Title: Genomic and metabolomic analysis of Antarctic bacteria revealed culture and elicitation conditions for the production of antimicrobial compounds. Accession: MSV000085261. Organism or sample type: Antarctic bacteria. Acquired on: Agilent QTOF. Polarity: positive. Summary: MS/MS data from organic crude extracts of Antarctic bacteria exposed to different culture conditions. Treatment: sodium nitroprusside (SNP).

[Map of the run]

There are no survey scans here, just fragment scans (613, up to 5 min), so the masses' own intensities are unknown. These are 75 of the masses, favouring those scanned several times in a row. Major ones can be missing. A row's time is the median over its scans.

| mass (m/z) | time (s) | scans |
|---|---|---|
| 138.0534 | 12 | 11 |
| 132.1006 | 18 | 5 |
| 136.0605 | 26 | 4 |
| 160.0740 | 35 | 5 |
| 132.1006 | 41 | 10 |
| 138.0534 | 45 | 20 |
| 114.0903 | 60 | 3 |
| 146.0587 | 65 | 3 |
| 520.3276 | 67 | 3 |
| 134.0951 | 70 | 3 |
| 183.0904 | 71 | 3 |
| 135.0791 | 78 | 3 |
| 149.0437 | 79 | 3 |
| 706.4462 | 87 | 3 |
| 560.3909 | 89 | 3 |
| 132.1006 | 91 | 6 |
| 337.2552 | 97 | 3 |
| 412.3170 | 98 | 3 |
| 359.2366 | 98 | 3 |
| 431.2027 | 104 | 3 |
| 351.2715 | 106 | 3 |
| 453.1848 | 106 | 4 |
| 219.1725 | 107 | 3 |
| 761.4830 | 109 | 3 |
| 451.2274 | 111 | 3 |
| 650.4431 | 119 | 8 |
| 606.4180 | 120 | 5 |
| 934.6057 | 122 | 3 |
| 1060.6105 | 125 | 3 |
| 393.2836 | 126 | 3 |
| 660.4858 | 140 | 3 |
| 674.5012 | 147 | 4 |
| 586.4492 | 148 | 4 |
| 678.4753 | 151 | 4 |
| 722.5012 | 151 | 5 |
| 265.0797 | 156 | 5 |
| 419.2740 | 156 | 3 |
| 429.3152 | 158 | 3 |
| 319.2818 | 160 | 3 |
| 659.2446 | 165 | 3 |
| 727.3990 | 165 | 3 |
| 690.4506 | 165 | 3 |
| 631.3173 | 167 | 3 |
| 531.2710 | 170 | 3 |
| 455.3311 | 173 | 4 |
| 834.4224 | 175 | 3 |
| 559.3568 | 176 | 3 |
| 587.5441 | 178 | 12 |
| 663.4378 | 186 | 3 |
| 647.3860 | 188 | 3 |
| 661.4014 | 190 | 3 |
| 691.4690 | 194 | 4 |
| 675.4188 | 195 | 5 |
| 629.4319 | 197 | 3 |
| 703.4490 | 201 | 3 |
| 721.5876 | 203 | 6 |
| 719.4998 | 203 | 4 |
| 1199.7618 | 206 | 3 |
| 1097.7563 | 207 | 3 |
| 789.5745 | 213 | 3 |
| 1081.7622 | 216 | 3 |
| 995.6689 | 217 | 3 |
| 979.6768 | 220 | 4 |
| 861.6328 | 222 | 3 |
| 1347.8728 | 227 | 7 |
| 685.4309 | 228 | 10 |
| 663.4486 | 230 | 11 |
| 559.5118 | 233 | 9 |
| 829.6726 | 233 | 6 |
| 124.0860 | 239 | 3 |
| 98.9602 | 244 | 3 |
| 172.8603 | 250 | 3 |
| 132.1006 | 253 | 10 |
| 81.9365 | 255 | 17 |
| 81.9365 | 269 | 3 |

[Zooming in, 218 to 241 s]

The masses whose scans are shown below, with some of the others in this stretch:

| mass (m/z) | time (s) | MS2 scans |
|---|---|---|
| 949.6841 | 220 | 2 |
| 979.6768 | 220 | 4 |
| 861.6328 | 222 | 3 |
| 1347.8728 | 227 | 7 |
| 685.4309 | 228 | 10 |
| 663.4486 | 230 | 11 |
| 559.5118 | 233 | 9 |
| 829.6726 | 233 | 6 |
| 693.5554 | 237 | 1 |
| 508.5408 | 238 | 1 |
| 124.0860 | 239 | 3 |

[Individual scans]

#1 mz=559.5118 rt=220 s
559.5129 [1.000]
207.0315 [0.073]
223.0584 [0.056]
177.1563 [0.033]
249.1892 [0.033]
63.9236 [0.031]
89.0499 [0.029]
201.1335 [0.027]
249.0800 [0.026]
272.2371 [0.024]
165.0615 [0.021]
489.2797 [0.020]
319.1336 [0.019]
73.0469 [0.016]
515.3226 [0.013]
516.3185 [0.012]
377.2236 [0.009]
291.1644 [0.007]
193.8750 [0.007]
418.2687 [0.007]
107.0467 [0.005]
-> Ion formula C34H68N2NaO2+; adduct and structure open. Another ion of the same compound would help confirm this.

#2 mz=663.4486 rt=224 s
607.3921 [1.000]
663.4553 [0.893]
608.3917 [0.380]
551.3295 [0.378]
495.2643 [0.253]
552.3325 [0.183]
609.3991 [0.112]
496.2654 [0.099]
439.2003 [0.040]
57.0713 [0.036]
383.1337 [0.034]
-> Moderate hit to Tris(2,4-di-tert-butylphenyl)phosphate, CC(C)(C)c1ccc(OP(=O)(Oc2ccc(C(C)(C)C)cc2C(C)(C)C)Oc2ccc(C(C)(C)C)cc2C(C)(C)C)c(C(C)(C)C)c1; C42H63O4P as [M+H]+. The formula is firmer than the structure.
Peak assignments:
- 439.2003 C26H32O4P+
- 495.2643 C30H40O4P+
- 551.3295 C34H48O4P+
- 607.3921 C38H56O4P+ (C4H8 lost)
- 609.3991 C38H58O4P+ (C4H6 lost)
- 663.4553 C42H64O4P+ (precursor)

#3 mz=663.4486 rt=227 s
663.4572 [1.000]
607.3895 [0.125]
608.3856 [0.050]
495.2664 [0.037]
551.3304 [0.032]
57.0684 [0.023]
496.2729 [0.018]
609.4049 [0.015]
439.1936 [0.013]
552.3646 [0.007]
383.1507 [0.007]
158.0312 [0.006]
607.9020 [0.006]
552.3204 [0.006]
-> [M+H]+ of C42H63O4P, probably Tris(2,4-di-tert-butylphenyl)phosphate, CC(C)(C)c1ccc(OP(=O)(Oc2ccc(C(C)(C)C)cc2C(C)(C)C)Oc2ccc(C(C)(C)C)cc2C(C)(C)C)c(C(C)(C)C)c1.
Candidates for C42H63O4P [M+H]+, with the chance of each:
- Tris(2,4-di-tert-butylphenyl)phosphate, CC(C)(C)c1ccc(OP(=O)(Oc2ccc(C(C)(C)C)cc2C(C)(C)C)Oc2ccc(C(C)(C)C)cc2C(C)(C)C)c(C(C)(C)C)c1 0.87
- not listed 0.13
Peak assignments:
- 57.0684 C4H9+ (piece *C(C)(C)C)
- 495.2664 C30H40O4P+
- 551.3304 C34H48O4P+
- 607.3895 C38H56O4P+ (C4H8 lost)
- 609.4049 C38H58O4P+ (C4H6 lost)
- 663.4572 C42H64O4P+ (precursor)

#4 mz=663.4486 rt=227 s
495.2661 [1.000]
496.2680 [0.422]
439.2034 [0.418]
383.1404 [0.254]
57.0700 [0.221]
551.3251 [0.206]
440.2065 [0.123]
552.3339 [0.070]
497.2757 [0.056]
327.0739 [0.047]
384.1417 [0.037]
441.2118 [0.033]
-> C42H63O4P, [M+H]+: Tris(2,4-di-tert-butylphenyl)phosphate or an isomer (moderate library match). CC(C)(C)c1ccc(OP(=O)(Oc2ccc(C(C)(C)C)cc2C(C)(C)C)Oc2ccc(C(C)(C)C)cc2C(C)(C)C)c(C(C)(C)C)c1.
Peak assignments:
- 327.0739 C18H16O4P+
- 383.1404 C22H24O4P+
- 439.2034 C26H32O4P+
- 495.2661 C30H40O4P+
- 497.2757 C30H42O4P+
- 551.3251 C34H48O4P+

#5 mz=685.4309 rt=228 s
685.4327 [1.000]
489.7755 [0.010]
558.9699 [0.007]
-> Comes out with scan 3, and the two masses fit one molecule, C42H63O4P, as [M+H]+ there and [M+Na]+ here. So this ion is probably C42H63NaO4P+.

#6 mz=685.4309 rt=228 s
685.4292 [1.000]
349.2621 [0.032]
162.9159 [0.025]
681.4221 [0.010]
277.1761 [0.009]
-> Comes out with scan 3, and together they fit one molecule, C42H63O4P, as [M+H]+ there and [M+Na]+ here. The ion is then C42H63NaO4P+.

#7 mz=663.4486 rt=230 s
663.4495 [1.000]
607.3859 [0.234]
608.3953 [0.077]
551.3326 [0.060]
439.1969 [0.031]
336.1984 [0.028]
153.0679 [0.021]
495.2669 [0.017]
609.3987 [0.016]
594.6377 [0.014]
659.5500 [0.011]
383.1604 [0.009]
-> C42H64O4P+; most likely C42H63O4P as [M+H]+. No structure assigned. A better scan would help confirm this.
Candidates for C42H63O4P [M+H]+, with the chance of each:
- Tris(2,4-di-tert-butylphenyl)phosphate, CC(C)(C)c1ccc(OP(=O)(Oc2ccc(C(C)(C)C)cc2C(C)(C)C)Oc2ccc(C(C)(C)C)cc2C(C)(C)C)c(C(C)(C)C)c1 0.17
- tris(2,6-ditert-butylphenyl) phosphate, CC(C)(C)c1cccc(C(C)(C)C)c1OP(=O)(Oc1c(C(C)(C)C)cccc1C(C)(C)C)Oc1c(C(C)(C)C)cccc1C(C)(C)C 0.03
- not listed 0.80
Peak assignments:
- 495.2669 C30H40O4P+
- 607.3859 C38H56O4P+ (C4H8 lost)
- 663.4495 C42H64O4P+ (precursor)

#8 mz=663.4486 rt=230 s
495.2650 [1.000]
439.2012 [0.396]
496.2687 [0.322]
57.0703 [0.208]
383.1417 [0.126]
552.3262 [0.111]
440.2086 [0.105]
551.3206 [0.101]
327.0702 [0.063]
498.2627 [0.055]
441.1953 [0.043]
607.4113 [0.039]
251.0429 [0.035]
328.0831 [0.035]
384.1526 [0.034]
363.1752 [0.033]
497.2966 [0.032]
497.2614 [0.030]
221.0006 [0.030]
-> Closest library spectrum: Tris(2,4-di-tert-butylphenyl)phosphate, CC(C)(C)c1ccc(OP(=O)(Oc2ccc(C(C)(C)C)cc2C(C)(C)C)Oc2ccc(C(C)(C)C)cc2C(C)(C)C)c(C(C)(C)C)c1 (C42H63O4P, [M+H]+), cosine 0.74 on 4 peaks; too weak to name it. Formula: undetermined. Low-mass fragments fit 57.0703 C4H9+.

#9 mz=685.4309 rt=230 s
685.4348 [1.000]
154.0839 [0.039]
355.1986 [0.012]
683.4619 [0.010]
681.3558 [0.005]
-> Comes out with scan 3, and together they fit one molecule, C42H63O4P, as [M+H]+ there and [M+Na]+ here. The ion is then C42H63NaO4P+.

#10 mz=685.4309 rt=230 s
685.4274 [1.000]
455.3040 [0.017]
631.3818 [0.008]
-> Appears at about the same time as scan 3, and the two masses fit one molecule, C42H63O4P, as [M+H]+ there and [M+Na]+ here. That would make the ion C42H63NaO4P+.
Peak assignments:
- 631.3818 C38H57NaO4P+ (C4H6 lost)
- 685.4274 C42H63NaO4P+ (precursor)

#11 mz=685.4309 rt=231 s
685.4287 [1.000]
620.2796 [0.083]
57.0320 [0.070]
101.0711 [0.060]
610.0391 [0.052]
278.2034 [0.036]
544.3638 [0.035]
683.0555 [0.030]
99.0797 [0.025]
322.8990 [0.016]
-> Elutes with scan 3, and the two masses fit one molecule, C42H63O4P, as [M+H]+ there and [M+Na]+ here. That would make the ion C42H63NaO4P+.

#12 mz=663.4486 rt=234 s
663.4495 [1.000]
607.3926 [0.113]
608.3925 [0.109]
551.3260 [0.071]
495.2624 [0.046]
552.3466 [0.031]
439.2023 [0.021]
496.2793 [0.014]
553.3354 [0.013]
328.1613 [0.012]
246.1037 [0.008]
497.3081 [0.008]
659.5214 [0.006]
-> Level 3: C42H63O4P | [M+H]+ | Tris(2,4-di-tert-butylphenyl)phosphate or isomer | CC(C)(C)c1ccc(OP(=O)(Oc2ccc(C(C)(C)C)cc2C(C)(C)C)Oc2ccc(C(C)(C)C)cc2C(C)(C)C)c(C(C)(C)C)c1.
Peak assignments:
- 439.2023 C26H32O4P+
- 551.3260 C34H48O4P+
- 607.3926 C38H56O4P+ (C4H8 lost)
- 663.4495 C42H64O4P+ (precursor)

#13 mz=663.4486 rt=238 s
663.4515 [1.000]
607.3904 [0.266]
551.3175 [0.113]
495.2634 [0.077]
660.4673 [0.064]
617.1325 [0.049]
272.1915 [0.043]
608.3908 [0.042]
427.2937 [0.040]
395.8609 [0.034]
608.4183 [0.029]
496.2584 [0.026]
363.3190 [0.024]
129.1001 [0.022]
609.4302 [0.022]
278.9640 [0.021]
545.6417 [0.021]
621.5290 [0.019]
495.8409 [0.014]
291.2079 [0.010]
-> Tentatively Tris(2,4-di-tert-butylphenyl)phosphate, CC(C)(C)c1ccc(OP(=O)(Oc2ccc(C(C)(C)C)cc2C(C)(C)C)Oc2ccc(C(C)(C)C)cc2C(C)(C)C)c(C(C)(C)C)c1 (C42H63O4P, [M+H]+).
Candidates for C42H63O4P [M+H]+, with the chance of each:
- Tris(2,4-di-tert-butylphenyl)phosphate, CC(C)(C)c1ccc(OP(=O)(Oc2ccc(C(C)(C)C)cc2C(C)(C)C)Oc2ccc(C(C)(C)C)cc2C(C)(C)C)c(C(C)(C)C)c1 0.51
- not listed 0.49
Peak assignments:
- 427.2937 C24H44O4P+
- 495.2634 C30H40O4P+
- 607.3904 C38H56O4P+ (C4H8 lost)
- 663.4515 C42H64O4P+ (precursor)

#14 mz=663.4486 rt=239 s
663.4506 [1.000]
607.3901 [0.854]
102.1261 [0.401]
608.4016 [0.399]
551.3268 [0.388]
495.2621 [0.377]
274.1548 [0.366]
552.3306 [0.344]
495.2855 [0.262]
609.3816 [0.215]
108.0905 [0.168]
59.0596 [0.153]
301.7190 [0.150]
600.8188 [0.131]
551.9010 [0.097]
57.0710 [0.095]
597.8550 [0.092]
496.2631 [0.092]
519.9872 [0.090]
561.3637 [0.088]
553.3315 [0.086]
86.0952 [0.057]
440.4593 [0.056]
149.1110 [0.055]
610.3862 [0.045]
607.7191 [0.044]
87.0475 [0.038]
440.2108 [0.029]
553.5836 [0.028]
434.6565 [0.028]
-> C42H64O4P+; most likely C42H63O4P as [M+H]+. No structure assigned. Class: Organic phosphoric acids and derivatives.
Candidates for C42H63O4P [M+H]+, with the chance of each:
- Tris(2,4-di-tert-butylphenyl)phosphate, CC(C)(C)c1ccc(OP(=O)(Oc2ccc(C(C)(C)C)cc2C(C)(C)C)Oc2ccc(C(C)(C)C)cc2C(C)(C)C)c(C(C)(C)C)c1 0.43
- tris(2,6-ditert-butylphenyl) phosphate, CC(C)(C)c1cccc(C(C)(C)C)c1OP(=O)(Oc1c(C(C)(C)C)cccc1C(C)(C)C)Oc1c(C(C)(C)C)cccc1C(C)(C)C 0.05
- not listed 0.52
Peak assignments:
- 57.0710 C4H9+
- 495.2621 C30H40O4P+
- 551.3268 C34H48O4P+
- 607.3901 C38H56O4P+ (C4H8 lost)
- 663.4506 C42H64O4P+ (precursor)

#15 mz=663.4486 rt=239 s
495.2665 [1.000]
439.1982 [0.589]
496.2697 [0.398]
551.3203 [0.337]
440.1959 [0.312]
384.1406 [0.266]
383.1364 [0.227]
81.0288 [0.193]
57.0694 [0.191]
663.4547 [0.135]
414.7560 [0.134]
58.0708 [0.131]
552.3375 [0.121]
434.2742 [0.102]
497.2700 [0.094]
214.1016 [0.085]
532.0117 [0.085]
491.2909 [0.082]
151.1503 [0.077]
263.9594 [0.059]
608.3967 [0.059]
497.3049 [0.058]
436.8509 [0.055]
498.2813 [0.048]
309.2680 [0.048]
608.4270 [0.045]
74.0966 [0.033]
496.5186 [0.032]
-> [M+H]+ of C42H63O4P; a weak lead is Tris(2,4-di-tert-butylphenyl)phosphate, CC(C)(C)c1ccc(OP(=O)(Oc2ccc(C(C)(C)C)cc2C(C)(C)C)Oc2ccc(C(C)(C)C)cc2C(C)(C)C)c(C(C)(C)C)c1 or something close to it.
Candidates for C42H63O4P [M+H]+, with the chance of each:
- Tris(2,4-di-tert-butylphenyl)phosphate, CC(C)(C)c1ccc(OP(=O)(Oc2ccc(C(C)(C)C)cc2C(C)(C)C)Oc2ccc(C(C)(C)C)cc2C(C)(C)C)c(C(C)(C)C)c1 0.43
- tris(2,6-ditert-butylphenyl) phosphate, CC(C)(C)c1cccc(C(C)(C)C)c1OP(=O)(Oc1c(C(C)(C)C)cccc1C(C)(C)C)Oc1c(C(C)(C)C)cccc1C(C)(C)C 0.09
- tris(2,3-ditert-butylphenyl) phosphate, CC(C)(C)c1cccc(OP(=O)(Oc2cccc(C(C)(C)C)c2C(C)(C)C)Oc2cccc(C(C)(C)C)c2C(C)(C)C)c1C(C)(C)C 0.08
- not listed 0.40
Peak assignments:
- 57.0694 C4H9+
- 383.1364 C22H24O4P+
- 439.1982 C26H32O4P+
- 495.2665 C30H40O4P+
- 663.4547 C42H64O4P+ (precursor)

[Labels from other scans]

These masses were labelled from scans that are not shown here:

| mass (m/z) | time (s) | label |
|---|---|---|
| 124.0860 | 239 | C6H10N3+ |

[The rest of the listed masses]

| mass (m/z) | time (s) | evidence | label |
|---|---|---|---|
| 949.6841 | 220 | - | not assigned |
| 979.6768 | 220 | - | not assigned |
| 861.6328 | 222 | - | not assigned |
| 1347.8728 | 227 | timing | probably [2M+Na]+ of the molecule that gives 663.4486 (likely Tris(2,4-di-tert-butylphenyl)phosphate), usually a lab contaminant |
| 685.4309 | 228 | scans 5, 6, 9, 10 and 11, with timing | probably [M+Na]+ of the molecule that gives 663.4486 (likely Tris(2,4-di-tert-butylphenyl)phosphate), usually a lab contaminant |
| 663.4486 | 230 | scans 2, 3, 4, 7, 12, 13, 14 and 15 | likely Tris(2,4-di-tert-butylphenyl)phosphate, C42H63O4P [M+H]+, usually a lab contaminant |
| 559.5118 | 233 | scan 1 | probably C34H68N2NaO2+ |
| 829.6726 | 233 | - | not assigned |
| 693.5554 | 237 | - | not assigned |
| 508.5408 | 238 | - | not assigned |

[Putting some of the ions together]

- At 230 s, 3 masses probably come from one molecule, likely Tris(2,4-di-tert-butylphenyl)phosphate (C42H63O4P), usually a lab contaminant: 663.4486 [M+H]+, 685.4309 [M+Na]+ and 1347.8728 [2M+Na]+.